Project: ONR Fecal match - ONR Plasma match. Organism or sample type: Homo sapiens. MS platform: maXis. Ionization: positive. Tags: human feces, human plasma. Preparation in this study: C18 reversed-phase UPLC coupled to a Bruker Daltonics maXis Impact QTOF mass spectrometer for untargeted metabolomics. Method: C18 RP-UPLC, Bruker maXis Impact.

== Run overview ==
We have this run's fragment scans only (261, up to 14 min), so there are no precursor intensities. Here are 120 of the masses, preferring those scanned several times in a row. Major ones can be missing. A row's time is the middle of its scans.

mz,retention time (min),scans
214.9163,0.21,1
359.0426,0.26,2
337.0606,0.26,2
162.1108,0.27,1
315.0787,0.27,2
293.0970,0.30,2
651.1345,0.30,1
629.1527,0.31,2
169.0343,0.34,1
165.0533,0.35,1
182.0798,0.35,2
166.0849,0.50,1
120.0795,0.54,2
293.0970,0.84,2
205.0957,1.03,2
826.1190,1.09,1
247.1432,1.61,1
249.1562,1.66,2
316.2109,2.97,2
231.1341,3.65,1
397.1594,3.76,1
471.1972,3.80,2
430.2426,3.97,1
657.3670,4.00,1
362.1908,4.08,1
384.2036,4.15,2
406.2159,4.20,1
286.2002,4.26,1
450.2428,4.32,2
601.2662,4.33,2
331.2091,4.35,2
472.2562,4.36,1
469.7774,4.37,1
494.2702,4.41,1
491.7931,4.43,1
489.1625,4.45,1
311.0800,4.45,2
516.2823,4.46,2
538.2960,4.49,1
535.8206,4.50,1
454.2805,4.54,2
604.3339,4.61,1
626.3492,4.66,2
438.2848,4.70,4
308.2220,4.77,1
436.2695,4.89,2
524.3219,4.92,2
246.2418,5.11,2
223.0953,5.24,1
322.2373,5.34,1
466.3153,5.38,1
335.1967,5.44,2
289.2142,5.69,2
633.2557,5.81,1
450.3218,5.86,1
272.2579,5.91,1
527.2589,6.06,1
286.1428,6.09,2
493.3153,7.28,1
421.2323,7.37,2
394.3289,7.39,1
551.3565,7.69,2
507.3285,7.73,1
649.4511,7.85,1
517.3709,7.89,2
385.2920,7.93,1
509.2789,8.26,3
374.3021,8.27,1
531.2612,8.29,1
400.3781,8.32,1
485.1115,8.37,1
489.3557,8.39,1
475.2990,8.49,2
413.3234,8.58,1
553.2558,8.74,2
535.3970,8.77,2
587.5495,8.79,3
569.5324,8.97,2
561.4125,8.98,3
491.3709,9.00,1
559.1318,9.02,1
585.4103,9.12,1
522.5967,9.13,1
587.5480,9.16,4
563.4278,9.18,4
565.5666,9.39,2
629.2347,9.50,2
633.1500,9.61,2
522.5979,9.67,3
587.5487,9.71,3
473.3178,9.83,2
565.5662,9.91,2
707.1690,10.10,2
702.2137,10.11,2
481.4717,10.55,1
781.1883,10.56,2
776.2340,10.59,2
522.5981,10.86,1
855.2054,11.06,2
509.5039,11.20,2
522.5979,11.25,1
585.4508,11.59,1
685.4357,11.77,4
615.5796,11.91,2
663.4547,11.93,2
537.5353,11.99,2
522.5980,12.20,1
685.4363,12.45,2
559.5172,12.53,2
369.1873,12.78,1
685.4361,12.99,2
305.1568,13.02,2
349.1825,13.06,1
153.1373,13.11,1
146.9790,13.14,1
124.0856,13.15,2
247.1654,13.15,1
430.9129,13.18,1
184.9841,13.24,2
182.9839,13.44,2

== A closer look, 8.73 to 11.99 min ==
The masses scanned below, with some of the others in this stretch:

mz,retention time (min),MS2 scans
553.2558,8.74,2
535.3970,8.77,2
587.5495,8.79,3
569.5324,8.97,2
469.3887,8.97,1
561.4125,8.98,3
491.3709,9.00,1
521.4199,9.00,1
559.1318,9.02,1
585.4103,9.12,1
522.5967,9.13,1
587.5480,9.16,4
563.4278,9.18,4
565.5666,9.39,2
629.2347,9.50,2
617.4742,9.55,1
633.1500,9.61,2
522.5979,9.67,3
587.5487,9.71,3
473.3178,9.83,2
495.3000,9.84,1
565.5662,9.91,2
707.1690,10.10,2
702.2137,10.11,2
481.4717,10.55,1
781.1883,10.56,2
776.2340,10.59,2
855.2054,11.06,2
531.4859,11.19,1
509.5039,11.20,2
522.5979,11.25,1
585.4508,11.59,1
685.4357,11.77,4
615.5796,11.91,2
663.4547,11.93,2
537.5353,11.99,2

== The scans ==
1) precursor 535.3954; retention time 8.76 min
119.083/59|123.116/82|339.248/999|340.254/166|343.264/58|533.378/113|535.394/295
Ranked ion formulas (unconfirmed): C32H55O6+ 0.36. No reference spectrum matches.

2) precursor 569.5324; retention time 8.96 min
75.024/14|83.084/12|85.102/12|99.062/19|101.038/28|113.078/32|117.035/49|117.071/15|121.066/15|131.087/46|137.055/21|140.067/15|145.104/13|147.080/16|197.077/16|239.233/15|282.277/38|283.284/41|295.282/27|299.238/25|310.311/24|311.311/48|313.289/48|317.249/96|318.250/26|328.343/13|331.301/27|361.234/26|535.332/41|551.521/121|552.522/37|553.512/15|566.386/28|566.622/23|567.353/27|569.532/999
Losses from the precursor: H2O to 551.521. Fragments with one fitting formula: 85.102 C6H13+, 83.084 C6H11+. No formula scored well. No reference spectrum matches.

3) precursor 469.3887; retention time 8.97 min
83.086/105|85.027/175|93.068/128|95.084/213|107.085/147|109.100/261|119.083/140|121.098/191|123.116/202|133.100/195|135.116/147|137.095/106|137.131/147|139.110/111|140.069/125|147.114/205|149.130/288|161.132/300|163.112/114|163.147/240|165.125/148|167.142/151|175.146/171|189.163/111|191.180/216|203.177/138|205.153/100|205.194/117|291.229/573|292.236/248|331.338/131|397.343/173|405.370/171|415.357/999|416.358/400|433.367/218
Ion formula probably C28H53O5+. A better scan would help confirm this. (p = 0.68).
Fragment ions:
  m/z 433.367 C28H49O3+ (2 H2O lost)
  m/z 415.357 C28H47O2+ (3 H2O lost)
  m/z 405.370 C27H49O2+ (CH2O2 + H2O lost)
  m/z 397.343 C28H45O+
  m/z 205.194 C15H25+
  m/z 203.177 C15H23+
  m/z 189.163 C14H21+
  m/z 175.146 C13H19+
  m/z 167.142 C11H19O+
  m/z 165.125 C11H17O+
  m/z 163.147 C12H19+
  m/z 163.112 C11H15O+
  m/z 161.132 C12H17+
  m/z 149.130 C11H17+
  m/z 147.114 C11H15+
  m/z 139.110 C9H15O+
  m/z 137.131 C10H17+
  m/z 137.095 C9H13O+
  m/z 135.116 C10H15+
  m/z 133.100 C10H13+
  m/z 123.116 C9H15+
  m/z 121.098 C9H13+
  m/z 119.083 C9H11+
  m/z 109.100 C8H13+
  m/z 107.085 C8H11+
  m/z 95.084 C7H11+
  m/z 93.068 C7H9+
  m/z 85.027 C4H5O2+
  m/z 83.086 C6H11+

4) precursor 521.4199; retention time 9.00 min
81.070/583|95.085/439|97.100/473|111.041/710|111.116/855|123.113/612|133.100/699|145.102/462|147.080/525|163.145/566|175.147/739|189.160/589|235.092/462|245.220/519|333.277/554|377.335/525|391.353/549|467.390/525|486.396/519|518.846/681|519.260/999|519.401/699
Ion formula probably C32H57O5+. A better scan would help confirm this. (p = 0.76).
Fragment ions:
  m/z 391.353 C26H47O2+ (C6H10O3 lost)
  m/z 377.335 C25H45O2+ (C7H12O3 lost)
  m/z 333.277 C22H37O2+ (C10H20O3 lost)
  m/z 235.092 C13H15O4+
  m/z 189.160 C14H21+
  m/z 175.147 C13H19+
  m/z 163.145 C12H19+
  m/z 147.080 C10H11O+
  m/z 133.100 C10H13+
  m/z 111.116 C8H15+
  m/z 111.041 C6H7O2+
  m/z 97.100 C7H13+
  m/z 95.085 C7H11+
  m/z 81.070 C6H9+

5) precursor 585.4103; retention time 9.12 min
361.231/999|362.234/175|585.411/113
Ranked ion formulas (unconfirmed): C31H57N2O8+ 0.10. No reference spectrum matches.

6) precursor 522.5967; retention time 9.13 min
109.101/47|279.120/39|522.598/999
Ion formula probably C36H76N+. A better scan would help confirm this.

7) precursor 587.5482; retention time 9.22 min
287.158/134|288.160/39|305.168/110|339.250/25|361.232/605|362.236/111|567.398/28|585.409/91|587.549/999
The ion is C36H72N2NaO2+. Another ion of the same compound would help confirm this.

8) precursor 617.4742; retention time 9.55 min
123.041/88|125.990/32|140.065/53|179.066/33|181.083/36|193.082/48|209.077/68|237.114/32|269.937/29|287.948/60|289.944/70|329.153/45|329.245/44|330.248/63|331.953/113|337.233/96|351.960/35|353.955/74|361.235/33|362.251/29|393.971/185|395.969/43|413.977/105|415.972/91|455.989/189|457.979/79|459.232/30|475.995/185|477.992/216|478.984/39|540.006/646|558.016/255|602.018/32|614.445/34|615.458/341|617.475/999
Ion formula probably C36H66NaO6+. A better scan would help confirm this. Some main peaks are unassigned, so the spectrum may be mixed.

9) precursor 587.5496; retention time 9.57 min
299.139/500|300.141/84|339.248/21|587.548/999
The ion is C36H72N2NaO2+. Another ion of the same compound would help confirm this.

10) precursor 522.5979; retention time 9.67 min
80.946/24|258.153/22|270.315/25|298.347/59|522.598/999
Ion formula probably C36H76N+. (p = 0.74).
Chance of each structure for C36H76N [M]+:
  hexadecyl-dimethyl-octadecylazanium, CCCCCCCCCCCCCCCCCC[N+](C)(C)CCCCCCCCCCCCCCCC, p=0.22
  hexadecan-2-yl-dimethyl-octadecylazanium, CCCCCCCCCCCCCCCCCC[N+](C)(C)C(C)CCCCCCCCCCCCCC, p=0.05
  hexadecyl-dimethyl-octadecan-2-ylazanium, CCCCCCCCCCCCCCCCC(C)[N+](C)(C)CCCCCCCCCCCCCCCC, p=0.05
  none of these, p=0.68
Fragment ions:
  m/z 298.347 C20H44N+
  m/z 270.315 C18H40N+

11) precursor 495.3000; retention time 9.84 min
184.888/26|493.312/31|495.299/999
The ion is C29H45NaO3P+. Another ion of the same compound would help confirm this.

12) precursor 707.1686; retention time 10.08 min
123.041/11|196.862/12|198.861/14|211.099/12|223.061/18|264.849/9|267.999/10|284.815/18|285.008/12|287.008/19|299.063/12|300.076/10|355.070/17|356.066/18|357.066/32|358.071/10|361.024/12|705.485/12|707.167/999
Likely siloxane background ion. A better scan would help confirm this. (p = 0.93)

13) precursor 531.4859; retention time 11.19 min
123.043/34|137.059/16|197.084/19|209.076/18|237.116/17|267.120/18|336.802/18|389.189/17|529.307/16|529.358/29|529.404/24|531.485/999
The ion is C32H64N2NaO2+. Another ion of the same compound would help confirm this.

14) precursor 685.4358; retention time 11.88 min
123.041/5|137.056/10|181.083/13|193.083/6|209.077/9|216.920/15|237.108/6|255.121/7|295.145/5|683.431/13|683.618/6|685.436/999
The ion is C42H63NaO4P+. Another ion of the same compound would help confirm this.

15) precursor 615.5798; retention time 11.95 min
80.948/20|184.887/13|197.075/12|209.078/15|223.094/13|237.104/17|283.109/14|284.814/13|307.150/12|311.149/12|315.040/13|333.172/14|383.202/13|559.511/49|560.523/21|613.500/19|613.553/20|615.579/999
Ion formula probably C38H76N2NaO2+. Another ion of the same compound would help confirm this.

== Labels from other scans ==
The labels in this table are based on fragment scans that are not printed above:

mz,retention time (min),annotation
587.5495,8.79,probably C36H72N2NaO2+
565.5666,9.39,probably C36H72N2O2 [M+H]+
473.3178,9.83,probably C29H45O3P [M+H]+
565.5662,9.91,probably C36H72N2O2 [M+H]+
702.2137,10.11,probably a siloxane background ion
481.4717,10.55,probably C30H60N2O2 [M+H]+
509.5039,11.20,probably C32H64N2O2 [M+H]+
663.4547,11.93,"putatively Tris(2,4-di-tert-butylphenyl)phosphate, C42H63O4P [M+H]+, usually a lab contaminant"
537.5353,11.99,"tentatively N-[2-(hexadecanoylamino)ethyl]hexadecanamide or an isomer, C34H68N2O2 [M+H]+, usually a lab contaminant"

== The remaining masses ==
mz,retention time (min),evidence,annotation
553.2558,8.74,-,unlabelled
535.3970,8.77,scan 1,unlabelled
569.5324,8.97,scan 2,unlabelled
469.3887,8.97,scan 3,tentatively C28H53O5+
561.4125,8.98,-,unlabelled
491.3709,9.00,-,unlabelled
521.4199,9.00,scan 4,tentatively C32H57O5+
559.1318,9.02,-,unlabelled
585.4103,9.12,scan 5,unlabelled
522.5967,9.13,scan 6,tentatively C36H76N+
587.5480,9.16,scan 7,probably C36H72N2NaO2+
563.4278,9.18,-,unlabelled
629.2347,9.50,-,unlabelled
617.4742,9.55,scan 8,tentatively C36H66NaO6+ (the spectrum may be mixed)
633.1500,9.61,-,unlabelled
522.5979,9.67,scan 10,tentatively C36H76N+
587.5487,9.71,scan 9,probably C36H72N2NaO2+
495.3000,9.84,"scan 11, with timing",probably [M+Na]+ of the molecule that gives 473.3178 (C29H45O3P)
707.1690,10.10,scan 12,probably a siloxane background ion
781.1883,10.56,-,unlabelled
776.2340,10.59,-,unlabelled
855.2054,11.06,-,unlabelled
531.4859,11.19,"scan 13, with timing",probably [M+Na]+ of the molecule that gives 509.5039 (C32H64N2O2)
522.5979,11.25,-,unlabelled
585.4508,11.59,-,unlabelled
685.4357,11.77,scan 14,probably C42H63NaO4P+
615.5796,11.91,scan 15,tentatively C38H76N2NaO2+

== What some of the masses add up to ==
- At 9.83 min, 2 masses probably come from one molecule, C29H45O3P: 473.3178 [M+H]+ and 495.3000 [M+Na]+.
- At 11.20 min, 2 masses probably come from one molecule, C32H64N2O2: 509.5039 [M+H]+ and 531.4859 [M+Na]+.